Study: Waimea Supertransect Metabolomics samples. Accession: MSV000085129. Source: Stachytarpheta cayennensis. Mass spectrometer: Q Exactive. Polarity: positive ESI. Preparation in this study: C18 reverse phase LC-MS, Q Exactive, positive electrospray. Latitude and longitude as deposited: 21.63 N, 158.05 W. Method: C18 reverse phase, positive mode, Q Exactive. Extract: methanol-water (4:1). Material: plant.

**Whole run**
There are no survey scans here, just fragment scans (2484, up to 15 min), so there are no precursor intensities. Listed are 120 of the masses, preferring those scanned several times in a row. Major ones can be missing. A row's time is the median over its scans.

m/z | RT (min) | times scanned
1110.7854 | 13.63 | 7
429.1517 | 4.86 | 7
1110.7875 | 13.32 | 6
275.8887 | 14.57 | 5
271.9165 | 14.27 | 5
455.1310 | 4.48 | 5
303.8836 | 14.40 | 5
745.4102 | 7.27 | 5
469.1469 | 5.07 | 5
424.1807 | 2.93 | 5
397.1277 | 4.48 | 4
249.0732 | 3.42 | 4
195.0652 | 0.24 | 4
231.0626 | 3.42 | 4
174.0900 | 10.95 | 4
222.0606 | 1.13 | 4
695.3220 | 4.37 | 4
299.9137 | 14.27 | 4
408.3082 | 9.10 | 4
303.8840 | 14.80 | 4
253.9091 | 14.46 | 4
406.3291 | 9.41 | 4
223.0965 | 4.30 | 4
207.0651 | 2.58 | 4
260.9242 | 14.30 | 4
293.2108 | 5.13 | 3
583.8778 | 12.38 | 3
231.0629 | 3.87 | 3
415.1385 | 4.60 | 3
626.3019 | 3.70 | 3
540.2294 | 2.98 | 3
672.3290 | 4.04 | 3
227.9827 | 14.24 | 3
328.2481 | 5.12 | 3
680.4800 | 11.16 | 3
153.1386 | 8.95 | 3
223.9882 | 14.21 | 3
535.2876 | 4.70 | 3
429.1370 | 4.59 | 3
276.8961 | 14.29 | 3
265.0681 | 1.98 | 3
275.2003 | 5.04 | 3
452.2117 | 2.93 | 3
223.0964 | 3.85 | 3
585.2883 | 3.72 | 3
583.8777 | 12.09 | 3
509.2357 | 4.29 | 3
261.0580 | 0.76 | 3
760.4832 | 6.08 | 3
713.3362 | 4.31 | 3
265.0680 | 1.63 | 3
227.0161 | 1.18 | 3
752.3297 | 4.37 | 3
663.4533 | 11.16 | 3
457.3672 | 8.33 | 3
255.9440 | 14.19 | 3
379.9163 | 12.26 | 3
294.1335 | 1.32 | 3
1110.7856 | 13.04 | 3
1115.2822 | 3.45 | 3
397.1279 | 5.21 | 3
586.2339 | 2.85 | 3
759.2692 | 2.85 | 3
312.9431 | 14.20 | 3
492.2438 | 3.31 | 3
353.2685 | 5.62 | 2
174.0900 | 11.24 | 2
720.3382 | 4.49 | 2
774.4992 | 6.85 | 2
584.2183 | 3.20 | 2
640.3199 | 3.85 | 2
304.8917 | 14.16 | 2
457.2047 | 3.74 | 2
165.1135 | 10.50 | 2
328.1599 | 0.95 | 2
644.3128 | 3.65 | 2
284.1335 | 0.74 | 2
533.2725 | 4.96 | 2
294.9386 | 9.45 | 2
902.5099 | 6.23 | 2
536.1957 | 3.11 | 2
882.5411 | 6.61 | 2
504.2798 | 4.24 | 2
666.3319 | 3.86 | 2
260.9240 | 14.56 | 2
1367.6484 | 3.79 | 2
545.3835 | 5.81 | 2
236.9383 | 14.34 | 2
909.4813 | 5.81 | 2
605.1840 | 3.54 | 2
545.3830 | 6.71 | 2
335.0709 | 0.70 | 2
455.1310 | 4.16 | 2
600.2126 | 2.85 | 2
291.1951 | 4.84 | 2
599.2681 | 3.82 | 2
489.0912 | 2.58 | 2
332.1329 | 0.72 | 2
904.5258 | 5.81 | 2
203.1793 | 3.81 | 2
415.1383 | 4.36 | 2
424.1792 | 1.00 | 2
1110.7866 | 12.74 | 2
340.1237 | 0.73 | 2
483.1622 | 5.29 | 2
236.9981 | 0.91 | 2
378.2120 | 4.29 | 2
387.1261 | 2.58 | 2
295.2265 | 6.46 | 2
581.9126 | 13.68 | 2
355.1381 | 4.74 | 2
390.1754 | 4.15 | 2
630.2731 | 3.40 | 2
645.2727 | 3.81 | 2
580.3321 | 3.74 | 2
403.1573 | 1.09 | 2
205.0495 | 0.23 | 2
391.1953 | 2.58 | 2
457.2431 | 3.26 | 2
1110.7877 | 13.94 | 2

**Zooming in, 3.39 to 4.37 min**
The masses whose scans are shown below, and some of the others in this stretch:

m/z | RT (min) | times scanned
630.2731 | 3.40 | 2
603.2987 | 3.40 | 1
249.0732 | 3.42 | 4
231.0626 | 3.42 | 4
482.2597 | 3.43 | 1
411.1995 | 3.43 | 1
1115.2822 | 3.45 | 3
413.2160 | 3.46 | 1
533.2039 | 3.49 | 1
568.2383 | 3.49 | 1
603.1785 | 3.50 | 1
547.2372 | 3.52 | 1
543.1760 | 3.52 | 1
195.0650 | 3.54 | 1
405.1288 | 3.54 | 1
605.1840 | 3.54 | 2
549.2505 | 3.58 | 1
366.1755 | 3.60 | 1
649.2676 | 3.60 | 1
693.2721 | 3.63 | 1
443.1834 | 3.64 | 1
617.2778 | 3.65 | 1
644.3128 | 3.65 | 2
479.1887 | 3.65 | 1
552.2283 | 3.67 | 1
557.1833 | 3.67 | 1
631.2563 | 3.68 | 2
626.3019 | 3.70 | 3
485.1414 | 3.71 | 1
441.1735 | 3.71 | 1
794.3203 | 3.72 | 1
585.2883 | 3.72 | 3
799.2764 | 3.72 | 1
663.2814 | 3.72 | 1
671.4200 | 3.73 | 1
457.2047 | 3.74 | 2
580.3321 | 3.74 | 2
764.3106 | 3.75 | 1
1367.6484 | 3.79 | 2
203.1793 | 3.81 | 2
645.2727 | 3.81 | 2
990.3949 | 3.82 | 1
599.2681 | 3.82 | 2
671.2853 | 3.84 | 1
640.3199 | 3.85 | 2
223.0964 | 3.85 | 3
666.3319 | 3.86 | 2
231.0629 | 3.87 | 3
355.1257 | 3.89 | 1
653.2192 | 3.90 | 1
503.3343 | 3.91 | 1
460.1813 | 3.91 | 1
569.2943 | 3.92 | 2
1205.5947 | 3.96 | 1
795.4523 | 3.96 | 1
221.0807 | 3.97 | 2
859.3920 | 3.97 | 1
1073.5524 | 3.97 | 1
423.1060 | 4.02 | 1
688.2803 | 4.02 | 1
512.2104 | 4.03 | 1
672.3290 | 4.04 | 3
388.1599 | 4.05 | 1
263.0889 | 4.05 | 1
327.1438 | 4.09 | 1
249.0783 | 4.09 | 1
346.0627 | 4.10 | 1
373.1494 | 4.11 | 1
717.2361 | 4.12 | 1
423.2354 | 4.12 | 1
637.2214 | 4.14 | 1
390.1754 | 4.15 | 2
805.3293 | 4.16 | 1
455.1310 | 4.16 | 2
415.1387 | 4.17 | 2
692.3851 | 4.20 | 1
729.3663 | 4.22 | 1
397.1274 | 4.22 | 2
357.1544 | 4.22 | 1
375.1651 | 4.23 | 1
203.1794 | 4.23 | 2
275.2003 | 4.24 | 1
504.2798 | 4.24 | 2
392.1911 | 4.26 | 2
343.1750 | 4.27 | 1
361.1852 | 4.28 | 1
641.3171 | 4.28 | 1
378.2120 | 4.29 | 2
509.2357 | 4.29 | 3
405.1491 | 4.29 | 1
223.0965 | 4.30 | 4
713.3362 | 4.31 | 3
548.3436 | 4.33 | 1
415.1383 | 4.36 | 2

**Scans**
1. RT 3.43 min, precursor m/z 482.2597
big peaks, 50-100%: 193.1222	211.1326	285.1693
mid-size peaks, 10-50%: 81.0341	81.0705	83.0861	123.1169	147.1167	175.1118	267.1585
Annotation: Likely formula C21H36O11 ([M+NH4]+, ion C21H40NO11+). (p = 0.97).
Peak formulas, by exact mass: m/z 81.0341 C5H5O+; m/z 81.0705 C6H9+; m/z 83.0861 C6H11+; m/z 123.1169 C9H15+; m/z 147.1167 C11H15+; m/z 175.1118 C12H15O+; m/z 193.1222 C12H17O2+; m/z 211.1326 C12H19O3+; m/z 285.1693 C15H25O5+ (C6H15NO6 lost)

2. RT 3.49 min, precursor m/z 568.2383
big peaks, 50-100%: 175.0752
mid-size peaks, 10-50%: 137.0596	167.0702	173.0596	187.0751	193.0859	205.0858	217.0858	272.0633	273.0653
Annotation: Likely formula C27H34O12 ([M+NH4]+, ion C27H38NO12+). (p = 1.00). Likely class: Lignan glycosides.
Peak formulas, by exact mass: m/z 137.0596 C8H9O2+; m/z 167.0702 C9H11O3+; m/z 173.0596 C11H9O2+; m/z 175.0752 C11H11O2+; m/z 187.0751 C12H11O2+; m/z 193.0859 C11H13O3+; m/z 205.0858 C12H13O3+; m/z 217.0858 C13H13O3+
Structure candidates for C27H34O12 [M+NH4]+, most likely first: Eucommin A, COc1cc(C2OCC3C(c4cc(OC)c(OC5OC(CO)C(O)C(O)C5O)c(OC)c4)OCC23)ccc1O, p=0.10; Isoeucommin A, COc1cc(C2OCC3C(c4cc(OC)c(O)c(OC)c4)OCC23)ccc1OC1OC(CO)C(O)C(O)C1O, p=0.09; not listed, p=0.81

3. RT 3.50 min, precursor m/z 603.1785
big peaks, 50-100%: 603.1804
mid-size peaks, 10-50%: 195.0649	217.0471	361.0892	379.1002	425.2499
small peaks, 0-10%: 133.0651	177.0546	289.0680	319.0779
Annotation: No annotation.

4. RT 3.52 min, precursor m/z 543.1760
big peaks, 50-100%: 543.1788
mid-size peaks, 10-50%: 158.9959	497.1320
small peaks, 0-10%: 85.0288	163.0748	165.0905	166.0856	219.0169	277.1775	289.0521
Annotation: By mass alone: 85.0288 C4H5O2+.

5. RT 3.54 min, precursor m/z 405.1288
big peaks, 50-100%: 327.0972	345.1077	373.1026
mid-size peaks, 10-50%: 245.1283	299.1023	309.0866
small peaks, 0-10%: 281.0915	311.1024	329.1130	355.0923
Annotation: Likely formula C19H20N2O8 ([M+H]+, ion C19H21N2O8+). (p = 0.86).
Peak formulas, by exact mass: m/z 245.1283 C14H17N2O2+ (C5H4O6 lost); m/z 281.0915 C16H13N2O3+ (C3H8O5 lost); m/z 299.1023 C16H15N2O4+ (C3H6O4 lost); m/z 309.0866 C17H13N2O4+; m/z 311.1024 C17H15N2O4+ (C2H6O4 lost); m/z 327.0972 C17H15N2O5+ (C2H6O3 lost); m/z 329.1130 C17H17N2O5+ (C2H4O3 lost); m/z 345.1077 C17H17N2O6+ (C2H4O2 lost); m/z 355.0923 C18H15N2O6+; m/z 373.1026 C18H17N2O7+ (CH4O lost)

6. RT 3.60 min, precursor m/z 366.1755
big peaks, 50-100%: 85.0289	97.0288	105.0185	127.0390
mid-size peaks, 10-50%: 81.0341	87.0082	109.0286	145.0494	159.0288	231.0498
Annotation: Likely formula C15H24O9 ([M+NH4]+, ion C15H28NO9+). (p = 0.98).
Peak formulas, by exact mass: m/z 81.0341 C5H5O+; m/z 85.0289 C4H5O2+; m/z 87.0082 C3H3O3+; m/z 97.0288 C5H5O2+; m/z 105.0185 C3H5O4+; m/z 109.0286 C6H5O2+; m/z 127.0390 C6H7O3+; m/z 145.0494 C6H9O4+; m/z 159.0288 C6H7O5+
Structure candidates for C15H24O9 [M+NH4]+, most likely first: CCC=CCCOC1OC(COC(=O)CC(=O)O)C(O)C(O)C1O, p=0.43; not listed, p=0.57

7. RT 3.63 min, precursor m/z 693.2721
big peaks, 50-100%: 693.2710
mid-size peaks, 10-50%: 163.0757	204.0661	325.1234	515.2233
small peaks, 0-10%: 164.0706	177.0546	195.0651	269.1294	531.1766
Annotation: Ion formula probably C32H46NaO15+. This ion alone may not settle the call.

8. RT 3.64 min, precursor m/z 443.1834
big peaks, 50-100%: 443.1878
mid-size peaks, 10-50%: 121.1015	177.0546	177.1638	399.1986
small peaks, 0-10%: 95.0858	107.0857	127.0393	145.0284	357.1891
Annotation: By mass alone: 127.0393 C6H7O3+, 121.1015 C9H13+, 107.0857 C8H11+, 95.0858 C7H11+.

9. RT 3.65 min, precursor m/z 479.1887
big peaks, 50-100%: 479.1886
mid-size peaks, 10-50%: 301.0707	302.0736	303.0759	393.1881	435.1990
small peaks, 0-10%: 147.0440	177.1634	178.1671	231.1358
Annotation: Likely formula C22H32O10 ([M+Na]+, ion C22H32NaO10+). (p = 0.97).
Peak formulas, by exact mass: m/z 147.0440 C9H7O2+; m/z 177.1634 C13H21+; m/z 231.1358 C13H20NaO2+; m/z 393.1881 C19H30NaO7+ (C3H2O3 lost); m/z 435.1990 C21H32NaO8+ (CO2 lost); m/z 479.1886 C22H32NaO10+ precursor

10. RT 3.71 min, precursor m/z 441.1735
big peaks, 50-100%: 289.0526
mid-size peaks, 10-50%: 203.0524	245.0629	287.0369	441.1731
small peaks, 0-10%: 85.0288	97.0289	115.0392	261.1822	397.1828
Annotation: Likely formula C19H30O10 ([M+Na]+, ion C19H30NaO10+). (p = 0.94).
Peak formulas, by exact mass: m/z 85.0288 C4H5O2+; m/z 97.0289 C5H5O2+; m/z 115.0392 C5H7O3+; m/z 203.0524 C6H12NaO6+; m/z 245.0629 C8H14NaO7+ (C11H16O3 lost); m/z 261.1822 C15H26NaO2+ (C4H4O8 lost); m/z 287.0369 C9H12NaO9+ (C10H18O lost); m/z 289.0526 C9H14NaO9+ (C10H16O lost); m/z 397.1828 C18H30NaO8+ (CO2 lost); m/z 441.1731 C19H30NaO10+ precursor
Structure candidates for C19H30O10 [M+Na]+, most likely first: CC(C)C1=CC(OC2OC(COC(=O)CC(=O)O)C(O)C(O)C2O)C(C)(O)CC1, p=0.13; C=CC(C)(CCC=C(C)CO)OC1OC(COC(=O)CC(=O)O)C(O)C(O)C1O (in silico), p=0.03; not listed, p=0.84

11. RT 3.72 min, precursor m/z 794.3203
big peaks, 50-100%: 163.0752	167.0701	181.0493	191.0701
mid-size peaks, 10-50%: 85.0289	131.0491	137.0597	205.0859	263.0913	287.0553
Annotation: Likely formula C38H48O17 ([M+NH4]+, ion C38H52NO17+). (p = 0.99). Likely class: Lignan glycosides.
Peak formulas, by exact mass: m/z 85.0289 C4H5O2+; m/z 131.0491 C9H7O+; m/z 137.0597 C8H9O2+; m/z 163.0752 C10H11O2+; m/z 167.0701 C9H11O3+; m/z 181.0493 C9H9O4+; m/z 191.0701 C11H11O3+; m/z 205.0859 C12H13O3+; m/z 263.0913 C14H15O5+; m/z 287.0553 C15H11O6+

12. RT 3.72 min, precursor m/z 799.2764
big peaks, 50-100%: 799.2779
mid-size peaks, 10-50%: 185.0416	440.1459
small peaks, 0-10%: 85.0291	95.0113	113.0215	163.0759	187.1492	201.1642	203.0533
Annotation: Comes out with scan 11, and the two masses fit one molecule, C38H48O17, as [M+NH4]+ there and [M+Na]+ here. The ion is then C38H48NaO17+.
Peak formulas, by exact mass: m/z 85.0291 C4H5O2+; m/z 95.0113 C3H4NaO2+; m/z 113.0215 C3H6NaO3+; m/z 163.0759 C10H11O2+; m/z 185.0416 C6H10NaO5+; m/z 187.1492 C14H19+; m/z 201.1642 C15H21+; m/z 203.0533 C6H12NaO6+; m/z 799.2779 C38H48NaO17+ precursor

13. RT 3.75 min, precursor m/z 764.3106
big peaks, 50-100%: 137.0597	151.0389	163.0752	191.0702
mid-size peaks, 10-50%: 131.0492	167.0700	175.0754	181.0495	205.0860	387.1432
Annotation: Likely formula C37H46O16 ([M+NH4]+, ion C37H50NO16+). (p = 0.99).
Peak formulas, by exact mass: m/z 131.0492 C9H7O+; m/z 137.0597 C8H9O2+; m/z 151.0389 C8H7O3+; m/z 163.0752 C10H11O2+; m/z 167.0700 C9H11O3+; m/z 175.0754 C11H11O2+; m/z 181.0495 C9H9O4+; m/z 191.0702 C11H11O3+; m/z 205.0860 C12H13O3+; m/z 387.1432 C21H23O7+

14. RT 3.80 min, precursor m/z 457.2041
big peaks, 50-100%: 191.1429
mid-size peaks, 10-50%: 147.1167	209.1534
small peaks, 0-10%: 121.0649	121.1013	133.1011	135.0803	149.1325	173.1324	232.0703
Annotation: Likely formula C22H32O10 ([M+H]+, ion C22H33O10+). (p = 0.94).
Peak formulas, by exact mass: m/z 121.0649 C8H9O+; m/z 121.1013 C9H13+; m/z 133.1011 C10H13+; m/z 135.0803 C9H11O+; m/z 147.1167 C11H15+; m/z 149.1325 C11H17+; m/z 173.1324 C13H17+; m/z 191.1429 C13H19O+; m/z 209.1534 C13H21O2+
Structure candidates for C22H32O10 [M+H]+, most likely first: CC1=CC(=O)CC(C)(C)C1C=CC(C)OC1OC(COC(=O)CC(=O)O)C(O)C(O)C1O (in silico), p=0.17; not listed, p=0.83

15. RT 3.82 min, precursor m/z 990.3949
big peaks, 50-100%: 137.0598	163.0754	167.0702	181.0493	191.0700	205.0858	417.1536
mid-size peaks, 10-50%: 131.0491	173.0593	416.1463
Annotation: Likely formula C48H60O21 ([M+NH4]+, ion C48H64NO21+). (p = 0.97). Likely class: Lignan glycosides.
Peak formulas, by exact mass: m/z 131.0491 C9H7O+; m/z 137.0598 C8H9O2+; m/z 163.0754 C10H11O2+; m/z 167.0702 C9H11O3+; m/z 173.0593 C11H9O2+; m/z 181.0493 C9H9O4+; m/z 191.0700 C11H11O3+; m/z 205.0858 C12H13O3+; m/z 416.1463 C22H24O8+•; m/z 417.1536 C22H25O8+

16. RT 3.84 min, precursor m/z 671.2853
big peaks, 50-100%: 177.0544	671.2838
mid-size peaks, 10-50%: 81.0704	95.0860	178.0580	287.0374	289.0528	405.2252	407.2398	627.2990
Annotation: By mass alone: 95.0860 C7H11+, 81.0704 C6H9+.

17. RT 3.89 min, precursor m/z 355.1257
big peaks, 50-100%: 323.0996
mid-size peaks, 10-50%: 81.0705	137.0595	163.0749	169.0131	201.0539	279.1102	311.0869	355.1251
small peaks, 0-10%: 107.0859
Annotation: Neutral losses: CH4O to 323.0996. By mass alone: 107.0859 C8H11+, 81.0705 C6H9+.

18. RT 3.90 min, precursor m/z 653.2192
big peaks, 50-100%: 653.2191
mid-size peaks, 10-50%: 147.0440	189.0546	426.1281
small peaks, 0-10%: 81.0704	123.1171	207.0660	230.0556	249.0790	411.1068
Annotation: By mass alone: 123.1171 C9H15+, 81.0704 C6H9+.

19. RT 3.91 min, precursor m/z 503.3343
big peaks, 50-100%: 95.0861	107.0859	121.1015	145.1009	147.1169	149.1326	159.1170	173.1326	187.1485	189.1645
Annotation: Formula candidates: C28H48NaO6+ 0.23. By mass alone: 173.1326 C13H17+, 159.1170 C12H15+, 149.1326 C11H17+, 147.1169 C11H15+, 145.1009 C11H13+, 121.1015 C9H13+, 107.0859 C8H11+, 95.0861 C7H11+.

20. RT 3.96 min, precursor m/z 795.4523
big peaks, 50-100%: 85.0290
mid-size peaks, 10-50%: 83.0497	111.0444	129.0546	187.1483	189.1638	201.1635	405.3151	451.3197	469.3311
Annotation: Likely formula C42H66O14 ([M+H]+, ion C42H67O14+). (p = 0.91).
Peak formulas, by exact mass: m/z 83.0497 C5H7O+; m/z 85.0290 C4H5O2+; m/z 111.0444 C6H7O2+; m/z 129.0546 C6H9O3+; m/z 187.1483 C14H19+; m/z 189.1638 C14H21+; m/z 201.1635 C15H21+; m/z 405.3151 C29H41O+; m/z 451.3197 C30H43O3+; m/z 469.3311 C30H45O4+

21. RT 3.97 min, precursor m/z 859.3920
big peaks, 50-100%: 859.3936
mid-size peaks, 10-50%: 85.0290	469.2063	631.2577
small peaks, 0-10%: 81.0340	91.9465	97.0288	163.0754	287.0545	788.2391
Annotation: By mass alone: 97.0288 C5H5O2+, 85.0290 C4H5O2+, 81.0340 C5H5O+.

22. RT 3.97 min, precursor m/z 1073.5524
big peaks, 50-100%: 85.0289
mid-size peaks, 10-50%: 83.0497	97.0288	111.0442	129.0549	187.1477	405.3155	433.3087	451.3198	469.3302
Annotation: Composition C53H85O22+; not identified further. (p = 0.99).
Peak formulas, by exact mass: m/z 83.0497 C5H7O+; m/z 85.0289 C4H5O2+; m/z 97.0288 C5H5O2+; m/z 111.0442 C6H7O2+; m/z 129.0549 C6H9O3+; m/z 187.1477 C14H19+; m/z 405.3155 C29H41O+; m/z 451.3198 C30H43O3+; m/z 469.3302 C30H45O4+

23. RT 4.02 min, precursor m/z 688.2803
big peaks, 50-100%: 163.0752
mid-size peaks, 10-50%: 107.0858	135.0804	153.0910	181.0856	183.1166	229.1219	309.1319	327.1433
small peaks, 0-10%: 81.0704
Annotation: Likely formula C31H42O16 ([M+NH4]+, ion C31H46NO16+). (p = 0.93).
Peak formulas, by exact mass: m/z 81.0704 C6H9+; m/z 107.0858 C8H11+; m/z 135.0804 C9H11O+; m/z 153.0910 C9H13O2+; m/z 163.0752 C10H11O2+; m/z 181.0856 C10H13O3+; m/z 183.1166 C14H15+; m/z 229.1219 C15H17O2+; m/z 327.1433 C16H23O7+

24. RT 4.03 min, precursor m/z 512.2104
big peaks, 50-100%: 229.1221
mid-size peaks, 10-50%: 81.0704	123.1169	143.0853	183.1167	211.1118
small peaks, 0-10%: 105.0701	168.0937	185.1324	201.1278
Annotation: Likely formula C24H30O11 ([M+NH4]+, ion C24H34NO11+). (p = 0.98).
Peak formulas, by exact mass: m/z 81.0704 C6H9+; m/z 105.0701 C8H9+; m/z 123.1169 C9H15+; m/z 143.0853 C11H11+; m/z 183.1167 C14H15+; m/z 185.1324 C14H17+; m/z 201.1278 C14H17O+; m/z 211.1118 C15H15O+; m/z 229.1221 C15H17O2+

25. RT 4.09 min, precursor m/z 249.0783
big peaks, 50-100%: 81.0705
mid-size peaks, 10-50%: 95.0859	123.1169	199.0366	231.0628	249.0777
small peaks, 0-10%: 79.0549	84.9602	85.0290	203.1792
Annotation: Formula candidates: C10H17O5S+ 0.30. By mass alone: 123.1169 C9H15+, 95.0859 C7H11+, 85.0290 C4H5O2+, 81.0705 C6H9+, 79.0549 C6H7+.

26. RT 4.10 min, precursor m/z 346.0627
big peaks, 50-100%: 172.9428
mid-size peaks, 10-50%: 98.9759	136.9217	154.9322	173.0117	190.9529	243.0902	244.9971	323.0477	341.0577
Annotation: Likely metal adduct ion. (p = 0.52)

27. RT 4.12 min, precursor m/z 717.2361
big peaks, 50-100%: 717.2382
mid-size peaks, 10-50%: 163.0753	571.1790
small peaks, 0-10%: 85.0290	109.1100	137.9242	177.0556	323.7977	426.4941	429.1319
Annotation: Ion formula probably C33H42NaO16+. (p = 0.88).
Peak formulas, by exact mass: m/z 85.0290 C4H5O2+; m/z 163.0753 C10H11O2+; m/z 177.0556 C10H9O3+; m/z 429.1319 C24H22NaO6+; m/z 571.1790 C27H32NaO12+ (C6H10O4 lost); m/z 717.2382 C33H42NaO16+ precursor

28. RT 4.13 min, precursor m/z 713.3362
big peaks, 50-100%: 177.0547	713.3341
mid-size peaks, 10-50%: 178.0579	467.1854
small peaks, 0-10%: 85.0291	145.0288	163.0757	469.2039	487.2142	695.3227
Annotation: Ion formula probably C33H54NaO15+. This ion alone may not settle the call. (p = 0.72).
Peak formulas, by exact mass: m/z 85.0291 C4H5O2+; m/z 145.0288 C9H5O2+; m/z 163.0757 C10H11O2+; m/z 177.0547 C10H9O3+; m/z 469.2039 C21H34NaO10+; m/z 487.2142 C21H36NaO11+; m/z 713.3341 C33H54NaO15+ precursor

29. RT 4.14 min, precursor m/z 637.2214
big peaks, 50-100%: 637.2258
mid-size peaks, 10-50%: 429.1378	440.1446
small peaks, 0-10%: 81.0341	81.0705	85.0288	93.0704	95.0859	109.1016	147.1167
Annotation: By mass alone: 147.1167 C11H15+, 109.1016 C8H13+, 95.0859 C7H11+, 93.0704 C7H9+, 85.0288 C4H5O2+, 81.0705 C6H9+, 81.0341 C5H5O+.

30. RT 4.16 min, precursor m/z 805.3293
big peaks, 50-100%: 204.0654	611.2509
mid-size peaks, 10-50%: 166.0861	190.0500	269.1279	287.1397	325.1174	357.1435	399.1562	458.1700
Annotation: Likely Ep-PxB-5, C=CC1=C(C)C(=Cc2[nH]c(C3c4[nH]c(Cc5[nH]c(C=O)c(C)c5CCOC5OC(CO)C(O)C(O)C5O)c(C)c4C(=O)C3C(=O)OC)c(CCC(=O)O)c2C)NC1=O or a close isomer (C41H48N4O13, [M+H]+). (p = 0.77). Likely class: Tetrapyrroles and derivatives.
Peak formulas, by exact mass: m/z 166.0861 C9H12NO2+; m/z 190.0500 C10H8NO3+; m/z 204.0654 C11H10NO3+; m/z 269.1279 C16H17N2O2+; m/z 287.1397 C16H19N2O3+; m/z 357.1435 C16H23NO8+•; m/z 399.1562 C21H23N2O6+; m/z 458.1700 C26H24N3O5+

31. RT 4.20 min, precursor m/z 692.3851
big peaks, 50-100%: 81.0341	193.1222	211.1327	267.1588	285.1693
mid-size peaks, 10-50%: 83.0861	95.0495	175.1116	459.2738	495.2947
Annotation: Probably MGDG 24:4;O4, C33H54O14, as [M+NH4]+. (p = 0.73).
Peak formulas, by exact mass: m/z 81.0341 C5H5O+; m/z 83.0861 C6H11+; m/z 95.0495 C6H7O+; m/z 175.1116 C12H15O+; m/z 193.1222 C12H17O2+; m/z 211.1327 C12H19O3+; m/z 267.1588 C15H23O4+; m/z 285.1693 C15H25O5+; m/z 495.2947 C27H43O8+ (C6H15NO6 lost)

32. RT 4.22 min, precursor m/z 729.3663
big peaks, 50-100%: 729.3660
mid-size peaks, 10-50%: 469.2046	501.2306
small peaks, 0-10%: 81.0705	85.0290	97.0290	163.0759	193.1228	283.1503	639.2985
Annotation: Ion formula probably C34H58NaO15+. (p = 0.77).
Peak formulas, by exact mass: m/z 81.0705 C6H9+; m/z 85.0290 C4H5O2+; m/z 97.0290 C5H5O2+; m/z 163.0759 C10H11O2+; m/z 193.1228 C12H17O2+; m/z 469.2046 C21H34NaO10+; m/z 501.2306 C22H38NaO11+; m/z 639.2985 C30H48NaO13+ (C4H10O2 lost); m/z 729.3660 C34H58NaO15+ precursor

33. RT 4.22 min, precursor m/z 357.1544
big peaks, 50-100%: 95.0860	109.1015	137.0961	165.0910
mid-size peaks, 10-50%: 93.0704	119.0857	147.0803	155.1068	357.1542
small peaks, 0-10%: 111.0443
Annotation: Ion formula probably C17H25O8+. This ion alone may not settle the call. (p = 0.88).
Peak formulas, by exact mass: m/z 93.0704 C7H9+; m/z 95.0860 C7H11+; m/z 109.1015 C8H13+; m/z 111.0443 C6H7O2+; m/z 119.0857 C9H11+; m/z 137.0961 C9H13O+; m/z 147.0803 C10H11O+; m/z 155.1068 C9H15O2+; m/z 165.0910 C10H13O2+ (C7H12O6 lost); m/z 357.1542 C17H25O8+ precursor

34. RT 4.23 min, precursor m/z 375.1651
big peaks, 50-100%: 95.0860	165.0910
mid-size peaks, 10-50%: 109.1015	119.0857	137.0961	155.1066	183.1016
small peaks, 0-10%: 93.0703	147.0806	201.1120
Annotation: Likely formula C17H26O9 ([M+H]+, ion C17H27O9+). (p = 0.76).
Peak formulas, by exact mass: m/z 93.0703 C7H9+; m/z 95.0860 C7H11+; m/z 109.1015 C8H13+; m/z 119.0857 C9H11+; m/z 137.0961 C9H13O+; m/z 147.0806 C10H11O+; m/z 155.1066 C9H15O2+; m/z 165.0910 C10H13O2+; m/z 183.1016 C10H15O3+ (C7H12O6 lost); m/z 201.1120 C10H17O4+ (C7H10O5 lost)

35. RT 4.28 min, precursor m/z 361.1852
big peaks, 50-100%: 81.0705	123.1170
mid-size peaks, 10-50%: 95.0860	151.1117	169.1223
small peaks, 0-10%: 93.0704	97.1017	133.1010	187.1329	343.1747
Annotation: Likely formula C17H28O8 ([M+H]+, ion C17H29O8+). (p = 0.96).
Peak formulas, by exact mass: m/z 81.0705 C6H9+; m/z 93.0704 C7H9+; m/z 95.0860 C7H11+; m/z 97.1017 C7H13+; m/z 123.1170 C9H15+; m/z 133.1010 C10H13+; m/z 151.1117 C10H15O+; m/z 169.1223 C10H17O2+ (C7H12O6 lost); m/z 187.1329 C10H19O3+ (C7H10O5 lost); m/z 343.1747 C17H27O7+ (H2O lost)

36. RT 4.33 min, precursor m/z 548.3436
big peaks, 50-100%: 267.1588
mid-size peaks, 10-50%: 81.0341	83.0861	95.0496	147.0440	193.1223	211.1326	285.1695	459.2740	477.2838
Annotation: Likely formula C27H46O10 ([M+NH4]+, ion C27H50NO10+). (p = 0.90).
Peak formulas, by exact mass: m/z 81.0341 C5H5O+; m/z 83.0861 C6H11+; m/z 95.0496 C6H7O+; m/z 147.0440 C9H7O2+; m/z 193.1223 C12H17O2+; m/z 211.1326 C12H19O3+; m/z 267.1588 C15H23O4+; m/z 285.1695 C15H25O5+; m/z 459.2740 C27H39O6+; m/z 477.2838 C27H41O7+

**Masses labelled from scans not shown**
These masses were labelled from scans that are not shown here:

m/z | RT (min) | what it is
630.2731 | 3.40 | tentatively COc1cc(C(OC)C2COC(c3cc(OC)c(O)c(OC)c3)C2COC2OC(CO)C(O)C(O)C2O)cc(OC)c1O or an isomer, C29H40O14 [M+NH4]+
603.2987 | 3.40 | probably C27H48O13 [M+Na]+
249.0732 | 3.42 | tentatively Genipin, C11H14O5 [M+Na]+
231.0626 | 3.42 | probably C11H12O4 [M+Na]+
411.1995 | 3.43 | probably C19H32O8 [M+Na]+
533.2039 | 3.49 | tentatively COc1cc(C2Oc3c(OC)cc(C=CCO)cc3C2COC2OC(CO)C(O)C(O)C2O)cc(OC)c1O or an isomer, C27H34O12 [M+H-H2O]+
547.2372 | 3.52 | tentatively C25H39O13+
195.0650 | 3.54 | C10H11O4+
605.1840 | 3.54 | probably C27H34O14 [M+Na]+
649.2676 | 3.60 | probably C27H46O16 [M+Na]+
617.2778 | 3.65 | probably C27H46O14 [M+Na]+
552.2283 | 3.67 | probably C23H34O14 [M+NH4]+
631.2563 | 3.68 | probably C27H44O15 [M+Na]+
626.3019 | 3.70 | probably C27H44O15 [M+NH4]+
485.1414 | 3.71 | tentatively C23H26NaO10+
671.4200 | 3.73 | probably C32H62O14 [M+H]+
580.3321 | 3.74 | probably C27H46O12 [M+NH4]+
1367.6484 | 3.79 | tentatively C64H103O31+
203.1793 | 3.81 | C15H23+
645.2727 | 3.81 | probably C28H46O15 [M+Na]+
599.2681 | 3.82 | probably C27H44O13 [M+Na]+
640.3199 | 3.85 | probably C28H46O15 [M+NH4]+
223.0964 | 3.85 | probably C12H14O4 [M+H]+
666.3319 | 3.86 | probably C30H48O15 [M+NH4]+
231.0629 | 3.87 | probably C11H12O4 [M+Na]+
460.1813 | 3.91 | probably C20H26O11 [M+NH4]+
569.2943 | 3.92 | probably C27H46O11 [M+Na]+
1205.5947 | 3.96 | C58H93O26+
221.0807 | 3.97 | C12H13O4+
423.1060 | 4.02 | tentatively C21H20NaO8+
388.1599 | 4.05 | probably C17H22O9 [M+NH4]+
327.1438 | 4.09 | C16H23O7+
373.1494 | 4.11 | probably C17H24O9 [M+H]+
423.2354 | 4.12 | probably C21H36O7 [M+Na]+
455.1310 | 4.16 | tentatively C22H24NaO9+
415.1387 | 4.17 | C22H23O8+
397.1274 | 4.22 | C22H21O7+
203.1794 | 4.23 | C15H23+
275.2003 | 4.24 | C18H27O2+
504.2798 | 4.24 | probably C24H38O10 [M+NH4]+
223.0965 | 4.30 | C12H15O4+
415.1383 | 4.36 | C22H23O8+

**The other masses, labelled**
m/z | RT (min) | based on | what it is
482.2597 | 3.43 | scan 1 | probably C21H36O11 [M+NH4]+
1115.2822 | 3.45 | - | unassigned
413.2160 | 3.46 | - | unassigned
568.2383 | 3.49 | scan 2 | probably C27H34O12 [M+NH4]+
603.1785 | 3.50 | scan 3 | unassigned
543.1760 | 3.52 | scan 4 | unassigned
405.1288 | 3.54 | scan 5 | probably C19H20N2O8 [M+H]+
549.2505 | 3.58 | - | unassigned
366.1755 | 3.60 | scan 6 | probably C15H24O9 [M+NH4]+
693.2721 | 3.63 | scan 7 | tentatively C32H46NaO15+
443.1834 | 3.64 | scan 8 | unassigned
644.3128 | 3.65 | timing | probably [M+NH4]+ of the molecule that gives 649.2676 (C27H46O16)
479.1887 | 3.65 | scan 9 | probably C22H32O10 [M+Na]+
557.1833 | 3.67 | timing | probably [M+Na]+ of the molecule that gives 552.2283 (C23H34O14)
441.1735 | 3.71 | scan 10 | probably C19H30O10 [M+Na]+
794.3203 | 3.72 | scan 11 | probably C38H48O17 [M+NH4]+
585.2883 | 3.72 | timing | probably [M+Na]+ of the molecule that gives 580.3321 (C27H46O12)
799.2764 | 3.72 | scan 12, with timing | probably [M+Na]+ of the molecule that gives 794.3203 (C38H48O17)
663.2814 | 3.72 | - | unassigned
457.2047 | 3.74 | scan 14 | probably C22H32O10 [M+H]+
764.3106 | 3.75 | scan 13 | probably C37H46O16 [M+NH4]+
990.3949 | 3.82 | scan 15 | probably C48H60O21 [M+NH4]+
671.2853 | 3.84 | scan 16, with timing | probably [M+Na]+ of the molecule that gives 666.3319 (C30H48O15)
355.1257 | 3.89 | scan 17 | unassigned
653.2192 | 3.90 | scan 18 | unassigned
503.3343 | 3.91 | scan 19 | unassigned
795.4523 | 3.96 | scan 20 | probably C42H66O14 [M+H]+
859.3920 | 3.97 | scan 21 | unassigned
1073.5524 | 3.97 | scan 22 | C53H85O22+
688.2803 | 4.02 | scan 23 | probably C31H42O16 [M+NH4]+
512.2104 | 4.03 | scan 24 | probably C24H30O11 [M+NH4]+
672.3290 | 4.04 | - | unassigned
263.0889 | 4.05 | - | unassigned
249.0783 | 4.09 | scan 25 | unassigned
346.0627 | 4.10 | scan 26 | probably a metal adduct ion
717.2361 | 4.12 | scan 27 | tentatively C33H42NaO16+
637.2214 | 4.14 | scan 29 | unassigned
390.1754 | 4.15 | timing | probably [M+NH4]+ of the molecule that gives 373.1494 (C17H24O9)
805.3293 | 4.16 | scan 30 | likely Ep-PxB-5 or an isomer, C41H48N4O13 [M+H]+
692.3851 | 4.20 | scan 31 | likely MGDG 24:4;O4, C33H54O14 [M+NH4]+
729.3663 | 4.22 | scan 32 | tentatively C34H58NaO15+
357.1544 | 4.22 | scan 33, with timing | probably [M+H-H2O]+ of the molecule that gives 375.1651 (C17H26O9)
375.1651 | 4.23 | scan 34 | probably C17H26O9 [M+H]+
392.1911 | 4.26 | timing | probably [M+NH4]+ of the molecule that gives 375.1651 (C17H26O9)
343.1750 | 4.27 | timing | probably [M+H-H2O]+ of the molecule that gives 361.1852 (C17H28O8)
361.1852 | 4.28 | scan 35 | probably C17H28O8 [M+H]+
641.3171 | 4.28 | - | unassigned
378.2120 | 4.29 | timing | probably [M+NH4]+ of the molecule that gives 361.1852 (C17H28O8)
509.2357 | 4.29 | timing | probably [M+Na]+ of the molecule that gives 504.2798 (C24H38O10)
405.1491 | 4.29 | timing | probably [M+2Na-H]+ of the molecule that gives 361.1852 (C17H28O8)
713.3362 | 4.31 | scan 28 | tentatively C33H54NaO15+
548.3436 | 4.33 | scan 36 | probably C27H46O10 [M+NH4]+

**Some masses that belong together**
- At 3.60 min, 2 masses probably come from one molecule, C27H46O16: 649.2676 [M+Na]+ and 644.3128 [M+NH4]+.
- At 3.67 min, 2 masses probably come from one molecule, C23H34O14: 552.2283 [M+NH4]+ and 557.1833 [M+Na]+.
- At 3.72 min, 2 masses probably come from one molecule, C38H48O17: 794.3203 [M+NH4]+ and 799.2764 [M+Na]+.
- At 3.74 min, 2 masses probably come from one molecule, C27H46O12: 580.3321 [M+NH4]+ and 585.2883 [M+Na]+.
- At 3.86 min, 2 masses probably come from one molecule, C30H48O15: 666.3319 [M+NH4]+ and 671.2853 [M+Na]+.
- At 4.11 min, 2 masses probably come from one molecule, C17H24O9: 373.1494 [M+H]+ and 390.1754 [M+NH4]+.
- At 4.23 min, 3 masses probably come from one molecule, C17H26O9: 375.1651 [M+H]+, 392.1911 [M+NH4]+ and 357.1544 [M+H-H2O]+.
- At 4.24 min, 2 masses probably come from one molecule, C24H38O10: 504.2798 [M+NH4]+ and 509.2357 [M+Na]+.
- At 4.28 min, 4 masses probably come from one molecule, C17H28O8: 361.1852 [M+H]+, 378.2120 [M+NH4]+, 343.1750 [M+H-H2O]+ and 405.1491 [M+2Na-H]+.